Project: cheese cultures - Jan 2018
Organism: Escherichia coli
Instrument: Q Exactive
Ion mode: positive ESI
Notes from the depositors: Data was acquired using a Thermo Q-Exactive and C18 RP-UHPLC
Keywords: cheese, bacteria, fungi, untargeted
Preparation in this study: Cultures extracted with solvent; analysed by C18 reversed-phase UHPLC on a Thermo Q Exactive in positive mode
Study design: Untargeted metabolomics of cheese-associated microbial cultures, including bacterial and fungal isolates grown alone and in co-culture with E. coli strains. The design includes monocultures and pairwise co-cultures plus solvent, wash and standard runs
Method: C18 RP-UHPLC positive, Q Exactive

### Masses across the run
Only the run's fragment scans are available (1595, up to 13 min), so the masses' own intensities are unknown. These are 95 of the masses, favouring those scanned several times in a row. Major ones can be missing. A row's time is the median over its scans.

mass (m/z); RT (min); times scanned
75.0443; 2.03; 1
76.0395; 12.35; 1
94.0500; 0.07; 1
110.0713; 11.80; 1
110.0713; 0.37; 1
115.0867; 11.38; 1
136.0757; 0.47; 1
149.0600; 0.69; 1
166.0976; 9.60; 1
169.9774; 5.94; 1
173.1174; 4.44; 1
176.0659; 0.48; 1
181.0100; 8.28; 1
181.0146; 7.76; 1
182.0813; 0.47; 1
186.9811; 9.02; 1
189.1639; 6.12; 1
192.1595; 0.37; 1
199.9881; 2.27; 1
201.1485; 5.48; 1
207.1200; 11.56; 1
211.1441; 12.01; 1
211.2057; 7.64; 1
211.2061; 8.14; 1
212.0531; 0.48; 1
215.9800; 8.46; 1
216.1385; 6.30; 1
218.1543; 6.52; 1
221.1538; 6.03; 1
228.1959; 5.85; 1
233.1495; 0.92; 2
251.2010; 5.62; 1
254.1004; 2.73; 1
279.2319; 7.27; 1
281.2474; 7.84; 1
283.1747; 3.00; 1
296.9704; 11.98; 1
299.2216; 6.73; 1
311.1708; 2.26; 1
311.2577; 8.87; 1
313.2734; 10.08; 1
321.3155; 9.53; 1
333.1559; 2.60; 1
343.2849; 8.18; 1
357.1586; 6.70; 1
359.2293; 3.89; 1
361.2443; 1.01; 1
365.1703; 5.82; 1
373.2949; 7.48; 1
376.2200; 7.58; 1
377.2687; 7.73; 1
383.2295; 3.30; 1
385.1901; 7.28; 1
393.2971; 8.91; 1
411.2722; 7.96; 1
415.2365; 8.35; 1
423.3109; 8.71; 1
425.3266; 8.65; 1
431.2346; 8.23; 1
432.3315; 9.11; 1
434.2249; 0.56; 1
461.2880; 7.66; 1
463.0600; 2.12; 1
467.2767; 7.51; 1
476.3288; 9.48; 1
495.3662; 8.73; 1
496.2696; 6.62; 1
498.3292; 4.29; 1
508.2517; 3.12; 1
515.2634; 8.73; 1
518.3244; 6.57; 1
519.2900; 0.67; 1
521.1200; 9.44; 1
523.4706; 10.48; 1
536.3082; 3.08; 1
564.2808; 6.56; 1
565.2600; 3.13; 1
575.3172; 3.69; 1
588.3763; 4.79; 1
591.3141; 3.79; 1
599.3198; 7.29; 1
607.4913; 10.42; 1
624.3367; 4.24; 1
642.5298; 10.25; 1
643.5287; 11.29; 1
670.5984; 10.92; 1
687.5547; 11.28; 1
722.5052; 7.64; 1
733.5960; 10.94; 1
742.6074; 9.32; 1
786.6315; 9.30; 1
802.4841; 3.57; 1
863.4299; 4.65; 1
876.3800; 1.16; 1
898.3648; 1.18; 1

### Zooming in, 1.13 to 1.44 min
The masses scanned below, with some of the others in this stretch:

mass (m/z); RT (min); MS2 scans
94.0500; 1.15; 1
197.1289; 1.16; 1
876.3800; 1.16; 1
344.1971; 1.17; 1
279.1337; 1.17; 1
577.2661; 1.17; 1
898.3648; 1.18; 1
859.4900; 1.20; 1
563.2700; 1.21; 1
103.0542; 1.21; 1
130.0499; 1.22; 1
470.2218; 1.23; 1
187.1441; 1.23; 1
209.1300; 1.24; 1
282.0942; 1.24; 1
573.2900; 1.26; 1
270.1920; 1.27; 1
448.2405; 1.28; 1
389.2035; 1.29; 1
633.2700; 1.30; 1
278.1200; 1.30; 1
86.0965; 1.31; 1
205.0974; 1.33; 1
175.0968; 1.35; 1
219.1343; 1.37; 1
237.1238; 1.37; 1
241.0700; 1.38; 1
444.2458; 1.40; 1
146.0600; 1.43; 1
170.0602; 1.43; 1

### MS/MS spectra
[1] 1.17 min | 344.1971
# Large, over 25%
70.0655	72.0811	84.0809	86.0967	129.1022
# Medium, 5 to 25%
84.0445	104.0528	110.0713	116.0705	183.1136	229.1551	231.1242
Candidate ion formulas, none certain: C19H26N3O3+ 0.70. The first would be C19H25N3O3 as [M+H]+. Assuming C19H26N3O3+: assigned ions: 229.1551 C11H21N2O3+, 183.1136 C9H15N2O2+, 129.1022 C6H13N2O+, 116.0705 C5H10NO2+, 110.0713 C5H8N3+, 86.0967 C5H12N+, 84.0809 C5H10N+, 84.0445 C4H6NO+, 72.0811 C4H10N+, 70.0655 C4H8N+.

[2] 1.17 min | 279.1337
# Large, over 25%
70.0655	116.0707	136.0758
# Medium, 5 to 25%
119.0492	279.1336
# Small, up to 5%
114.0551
Putatively tyrosyl-proline (C14H18N2O4, [M+H]+): NC(Cc1ccc(O)cc1)C(=O)N1CCCC1C(=O)O. Compound class: Carboxylic acids and derivatives.
Peaks: 279.1336 precursor; 136.0758 C8H10NO+ tyrosine immonium; 119.0492 C8H7O+; 116.0707 C5H10NO2+ (*N1CCCC1C(=O)O); 114.0551 C5H8NO2+ (*N1CCCC1C(=O)O); 70.0655 C4H8N+ pyrrolinium (proline/pyrrolidine immonium)

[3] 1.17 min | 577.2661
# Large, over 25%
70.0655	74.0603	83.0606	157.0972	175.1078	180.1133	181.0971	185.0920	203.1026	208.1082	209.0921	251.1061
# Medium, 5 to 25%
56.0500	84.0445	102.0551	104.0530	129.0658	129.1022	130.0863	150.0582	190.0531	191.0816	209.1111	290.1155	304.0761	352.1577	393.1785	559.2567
Likely formula C23H40N6O9S ([M+H]+, ion C23H41N6O9S+).
Peaks: 559.2567 C23H39N6O8S+ (loss of H2O); 352.1577 C18H26NO4S+; 209.0921 C10H13N2O3+; 208.1082 C10H14N3O2+; 203.1026 C8H15N2O4+; 191.0816 C10H11N2O2+; 190.0531 C7H12NO3S+; 185.0920 C8H13N2O3+; 181.0971 C9H13N2O2+; 180.1133 C9H14N3O+; 175.1078 C7H15N2O3+; 157.0972 C7H13N2O2+; 150.0582 C5H12NO2S+; 130.0863 C6H12NO2+; 129.1022 C6H13N2O+; 129.0658 C5H9N2O2+; 104.0530 C4H10NS+; 102.0551 C4H8NO2+; 84.0445 C4H6NO+; 83.0606 C4H7N2+; 74.0603 C3H8NO+; 70.0655 C4H8N+; 56.0500 C3H6N+
Structure candidates for C23H40N6O9S [M+H]+, most likely first: CSCCC(NC(=O)C(NC(=O)C(NC(=O)C1CCCN1C(=O)C(N)CCC(N)=O)C(C)O)C(C)O)C(=O)O (in silico) (0.15); other (0.85)

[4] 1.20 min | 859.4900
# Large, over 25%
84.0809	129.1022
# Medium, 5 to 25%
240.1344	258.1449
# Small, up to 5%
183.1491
Small ions: 129.1022 C6H13N2O+, 84.0809 C5H10N+.

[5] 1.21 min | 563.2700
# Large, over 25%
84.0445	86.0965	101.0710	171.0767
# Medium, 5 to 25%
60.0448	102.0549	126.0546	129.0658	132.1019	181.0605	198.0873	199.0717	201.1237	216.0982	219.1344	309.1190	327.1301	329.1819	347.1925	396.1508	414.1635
Small ions: 171.0767 C7H11N2O3+, 132.1019 C6H14NO2+, 129.0658 C5H9N2O2+, 102.0549 C4H8NO2+, 101.0710 C4H9N2O+, 86.0965 C5H12N+, 84.0445 C4H6NO+, 60.0448 C2H6NO+.

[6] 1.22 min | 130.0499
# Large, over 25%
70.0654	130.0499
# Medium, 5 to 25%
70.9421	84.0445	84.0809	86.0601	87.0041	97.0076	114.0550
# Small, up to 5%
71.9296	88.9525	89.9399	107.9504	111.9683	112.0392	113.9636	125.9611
Ion formula C5H8NO3+; adduct and structure open.
Peaks: 130.0499 precursor; 112.0392 C5H6NO2+ (loss of H2O); 86.0601 C4H8NO+ (loss of CO2); 84.0445 C4H6NO+ (loss of CH2O2)
Structure candidates for C5H9NO4 [M+H-H2O]+, most likely first: glutamic acid, NC(CCC(=O)O)C(=O)O (0.11); other (0.89)

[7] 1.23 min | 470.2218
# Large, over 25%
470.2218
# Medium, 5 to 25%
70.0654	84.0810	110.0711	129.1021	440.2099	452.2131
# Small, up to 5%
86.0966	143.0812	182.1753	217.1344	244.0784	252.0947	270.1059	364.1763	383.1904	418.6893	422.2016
Likely formula C18H33N5O8 ([M+Na]+, ion C18H33N5NaO8+). This ion alone may not settle the call.
Peaks: 470.2218 precursor; 452.2131 C18H31N5NaO7+ (loss of H2O); 440.2099 C17H31N5NaO7+ (loss of CH2O); 422.2016 C17H29N5NaO6+ (loss of CH4O2); 383.1904 C15H28N4NaO6+ (loss of C3H5NO2); 270.1059 C9H17N3NaO5+; 217.1344 C13H17N2O+; 143.0812 C6H11N2O2+; 129.1021 C6H13N2O+; 110.0711 C5H8N3+; 86.0966 C5H12N+; 84.0810 C5H10N+; 70.0654 C4H8N+

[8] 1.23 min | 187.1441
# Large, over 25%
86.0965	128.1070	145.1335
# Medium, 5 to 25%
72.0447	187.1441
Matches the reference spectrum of N-(5-acetamidopentyl)acetamide. Formula C9H18N2O2, ion [M+H]+, structure C(CCCCNC(C)=O)NC(C)=O. Compound class: Carboxylic acids and derivatives.
Peaks: 187.1441 precursor; 145.1335 C7H17N2O+ (loss of C2H2O); 128.1070 C7H14NO+ (*CCCCCNC(C)=O); 86.0965 C5H12N+; 72.0447 C3H6NO+

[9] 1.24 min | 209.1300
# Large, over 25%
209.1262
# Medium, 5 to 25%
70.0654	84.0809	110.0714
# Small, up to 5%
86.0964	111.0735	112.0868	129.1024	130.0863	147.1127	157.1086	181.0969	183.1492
Small ions: 147.1127 C6H15N2O2+, 130.0863 C6H12NO2+, 129.1024 C6H13N2O+, 86.0964 C5H12N+, 84.0809 C5H10N+, 70.0654 C4H8N+.

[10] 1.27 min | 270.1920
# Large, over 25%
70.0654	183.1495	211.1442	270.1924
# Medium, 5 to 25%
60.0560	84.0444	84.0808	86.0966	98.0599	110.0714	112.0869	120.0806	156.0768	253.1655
Likely formula C12H23N5O2 ([M+H]+, ion C12H24N5O2+). Class: Carboxylic acids and derivatives.
Peaks: 270.1924 precursor; 253.1655 C12H21N4O2+ (loss of NH3); 211.1442 C11H19N2O2+ (loss of CH5N3); 183.1495 C10H19N2O+ (loss of C2H5N3O); 156.0768 C6H10N3O2+; 120.0806 C8H10N+; 112.0869 C5H10N3+; 110.0714 C5H8N3+; 98.0599 C5H8NO+; 86.0966 C5H12N+; 84.0808 C5H10N+; 84.0444 C4H6NO+; 70.0654 C4H8N+
Structure candidates for C12H23N5O2 [M+H]+, most likely first: cyclo(L-Leu-Arg), CC(C)CC1NC(=O)C(CCCNC(=N)N)NC1=O (0.19); CCC(C)C1NC(=O)C(CCCNC(=N)N)NC1=O (in silico) (0.07); other (0.74)

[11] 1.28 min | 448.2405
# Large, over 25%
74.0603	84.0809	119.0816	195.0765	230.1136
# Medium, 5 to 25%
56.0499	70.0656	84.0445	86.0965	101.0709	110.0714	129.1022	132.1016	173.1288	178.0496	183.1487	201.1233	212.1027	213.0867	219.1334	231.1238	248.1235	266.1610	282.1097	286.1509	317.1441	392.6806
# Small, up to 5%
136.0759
Elutes with scan 7, and the two masses fit one molecule, C18H33N5O8, as [M+Na]+ there and [M+H]+ here. The ion is then C18H34N5O8+.
Peaks: 248.1235 C9H18N3O5+; 230.1136 C9H16N3O4+; 219.1334 C9H19N2O4+; 213.0867 C9H13N2O4+; 212.1027 C9H14N3O3+; 201.1233 C9H17N2O3+; 195.0765 C9H11N2O3+; 183.1487 C10H19N2O+; 178.0496 C9H8NO3+; 173.1288 C8H17N2O2+; 136.0759 C8H10NO+; 132.1016 C6H14NO2+; 129.1022 C6H13N2O+; 119.0816 C4H11N2O2+; 110.0714 C5H8N3+; 101.0709 C4H9N2O+; 86.0965 C5H12N+; 84.0809 C5H10N+; 84.0445 C4H6NO+; 74.0603 C3H8NO+; 70.0656 C4H8N+; 56.0499 C3H6N+

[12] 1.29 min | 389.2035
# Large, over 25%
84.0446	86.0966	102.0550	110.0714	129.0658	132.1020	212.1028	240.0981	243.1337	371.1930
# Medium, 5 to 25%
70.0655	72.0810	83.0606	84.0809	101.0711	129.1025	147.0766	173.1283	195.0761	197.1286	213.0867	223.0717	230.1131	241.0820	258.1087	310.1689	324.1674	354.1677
Likely formula C16H28N4O7 ([M+H]+, ion C16H29N4O7+).
Peaks: 371.1930 C16H27N4O6+ (loss of H2O); 354.1677 C16H24N3O6+ (loss of H2O + NH3); 258.1087 C10H16N3O5+; 243.1337 C11H19N2O4+; 241.0820 C10H13N2O5+; 240.0981 C10H14N3O4+; 230.1131 C9H16N3O4+; 213.0867 C9H13N2O4+; 212.1028 C9H14N3O3+; 197.1286 C10H17N2O2+; 195.0761 C9H11N2O3+; 173.1283 C8H17N2O2+; 147.0766 C5H11N2O3+; 132.1020 C6H14NO2+; 129.1025 C6H13N2O+; 129.0658 C5H9N2O2+; 110.0714 C5H8N3+; 102.0550 C4H8NO2+; 101.0711 C4H9N2O+; 86.0966 C5H12N+; 84.0809 C5H10N+; 84.0446 C4H6NO+; 83.0606 C4H7N2+; 72.0810 C4H10N+; 70.0655 C4H8N+
Structure candidates for C16H28N4O7 [M+H]+, most likely first: Gln-Glu-Ile, CCC(C)C(NC(=O)C(CCC(=O)O)NC(=O)C(N)CCC(N)=O)C(=O)O (0.06); Glu-Gln-Ile, CCC(C)C(NC(=O)C(CCC(N)=O)NC(=O)C(N)CCC(=O)O)C(=O)O (0.04); other (0.90)

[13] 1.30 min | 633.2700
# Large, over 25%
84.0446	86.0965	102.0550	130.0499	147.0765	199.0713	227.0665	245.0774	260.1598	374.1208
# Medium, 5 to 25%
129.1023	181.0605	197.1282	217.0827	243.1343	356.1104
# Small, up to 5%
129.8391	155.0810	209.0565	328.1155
Small ions: 147.0765 C5H11N2O3+, 130.0499 C5H8NO3+, 129.1023 C6H13N2O+, 102.0550 C4H8NO2+, 86.0965 C5H12N+, 84.0446 C4H6NO+.

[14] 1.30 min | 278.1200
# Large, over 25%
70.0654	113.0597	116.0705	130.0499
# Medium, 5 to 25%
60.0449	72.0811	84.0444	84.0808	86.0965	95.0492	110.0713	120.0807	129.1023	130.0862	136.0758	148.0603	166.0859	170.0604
Small ions: 136.0758 C8H10NO+, 120.0807 C8H10N+, 116.0705 C5H10NO2+, 113.0597 C6H9O2+, 95.0492 C6H7O+, 86.0965 C5H12N+, 84.0808 C5H10N+, 84.0444 C4H6NO+, 72.0811 C4H10N+, 70.0654 C4H8N+, 60.0449 C2H6NO+.

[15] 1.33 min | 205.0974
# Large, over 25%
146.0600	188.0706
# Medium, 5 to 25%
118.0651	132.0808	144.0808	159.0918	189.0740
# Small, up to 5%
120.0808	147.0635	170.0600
[M+H]+, C11H12N2O2, NC(Cc1c[nH]c2ccccc12)C(=O)O, Tryptophan [level 2] The isomer O=C(O)CNCc1c[nH]c2ccccc12 fits about as well. Class: Indoles and derivatives.
Peaks: 188.0706 C11H10NO2+ (loss of NH3); 170.0600 C11H8NO+ (loss of H2O + NH3); 159.0918 C10H11N2+ (loss of CH2O2); 146.0600 C9H8NO+ (loss of C2H5NO); 144.0808 C10H10N+ (loss of CH3NO2); 132.0808 C9H10N+ (loss of C2H3NO2); 118.0651 C8H8N+ (loss of C3H5NO2)

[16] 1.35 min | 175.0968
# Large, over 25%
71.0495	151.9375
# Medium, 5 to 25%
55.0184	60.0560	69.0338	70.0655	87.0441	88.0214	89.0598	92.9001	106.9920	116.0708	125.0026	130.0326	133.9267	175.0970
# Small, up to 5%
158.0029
Small ions: 116.0708 C5H10NO2+, 89.0598 C4H9O2+, 87.0441 C4H7O2+, 71.0495 C4H7O+, 70.0655 C4H8N+, 69.0338 C4H5O+, 55.0184 C3H3O+.

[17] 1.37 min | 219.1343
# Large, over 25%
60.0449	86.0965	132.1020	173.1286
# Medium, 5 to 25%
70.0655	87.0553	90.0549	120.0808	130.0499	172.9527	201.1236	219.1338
Likely formula C9H18N2O4 ([M+H]+, ion C9H19N2O4+). Class: Carboxylic acids and derivatives.
Peaks: 219.1338 precursor; 201.1236 C9H17N2O3+ (loss of H2O); 173.1286 C8H17N2O2+ (loss of CH2O2); 132.1020 C6H14NO2+ (loss of C3H5NO2); 130.0499 C5H8NO3+ (loss of C4H11NO); 120.0808 C8H10N+; 90.0549 C3H8NO2+; 87.0553 C3H7N2O+; 86.0965 C5H12N+; 70.0655 C4H8N+; 60.0449 C2H6NO+

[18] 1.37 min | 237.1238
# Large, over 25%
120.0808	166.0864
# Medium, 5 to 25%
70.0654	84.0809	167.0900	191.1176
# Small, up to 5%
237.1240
Likely formula C12H16N2O3 ([M+H]+, ion C12H17N2O3+). Class: Carboxylic acids and derivatives.
Peaks: 237.1240 precursor; 191.1176 C11H15N2O+ (loss of CH2O2); 166.0864 C9H12NO2+ (loss of C3H5NO); 120.0808 C8H10N+; 84.0809 C5H10N+; 70.0654 C4H8N+
Structure candidates for C12H16N2O3 [M+H]+, most likely first: Ala-phe, CC(N)C(=O)NC(Cc1ccccc1)C(=O)O (0.30); other (0.70)

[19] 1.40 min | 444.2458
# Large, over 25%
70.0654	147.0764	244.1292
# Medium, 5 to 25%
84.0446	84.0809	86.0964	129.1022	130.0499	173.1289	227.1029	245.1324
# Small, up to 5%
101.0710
Likely formula C19H33N5O7 ([M+H]+, ion C19H34N5O7+).
Peaks: 244.1292 C10H18N3O4+; 227.1029 C10H15N2O4+; 173.1289 C8H17N2O2+; 147.0764 C5H11N2O3+; 130.0499 C5H8NO3+; 129.1022 C6H13N2O+; 101.0710 C4H9N2O+; 86.0964 C5H12N+; 84.0809 C5H10N+; 84.0446 C4H6NO+; 70.0654 C4H8N+

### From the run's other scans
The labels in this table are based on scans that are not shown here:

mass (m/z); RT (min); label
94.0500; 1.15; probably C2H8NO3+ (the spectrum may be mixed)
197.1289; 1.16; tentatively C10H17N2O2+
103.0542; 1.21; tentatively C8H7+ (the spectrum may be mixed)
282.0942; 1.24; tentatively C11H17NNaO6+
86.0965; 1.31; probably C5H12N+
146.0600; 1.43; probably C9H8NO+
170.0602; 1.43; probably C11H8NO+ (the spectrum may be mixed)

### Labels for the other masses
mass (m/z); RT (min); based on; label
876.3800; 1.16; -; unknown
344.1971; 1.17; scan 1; unknown
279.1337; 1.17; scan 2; putatively tyrosyl-proline, C14H18N2O4 [M+H]+
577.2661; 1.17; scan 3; probably C23H40N6O9S [M+H]+
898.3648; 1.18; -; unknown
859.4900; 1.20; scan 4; unknown
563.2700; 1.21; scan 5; unknown
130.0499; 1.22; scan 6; C5H8NO3+
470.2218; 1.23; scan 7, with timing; probably [M+Na]+ of the molecule that gives 448.2405 (C18H33N5O8)
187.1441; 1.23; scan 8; putatively N-(5-acetamidopentyl)acetamide, C9H18N2O2 [M+H]+
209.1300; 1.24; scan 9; unknown
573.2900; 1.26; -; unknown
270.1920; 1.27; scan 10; probably C12H23N5O2 [M+H]+
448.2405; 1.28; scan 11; probably C18H33N5O8 [M+H]+
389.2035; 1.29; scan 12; probably C16H28N4O7 [M+H]+
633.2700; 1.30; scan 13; unknown
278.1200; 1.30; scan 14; unknown
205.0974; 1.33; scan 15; putatively Tryptophan or an isomer, C11H12N2O2 [M+H]+
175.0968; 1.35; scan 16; unknown
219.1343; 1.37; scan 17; probably C9H18N2O4 [M+H]+
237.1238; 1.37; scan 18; probably C12H16N2O3 [M+H]+
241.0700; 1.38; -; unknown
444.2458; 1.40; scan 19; probably C19H33N5O7 [M+H]+

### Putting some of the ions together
- At 1.28 min, 2 masses probably come from one molecule, C18H33N5O8: 448.2405 [M+H]+ and 470.2218 [M+Na]+.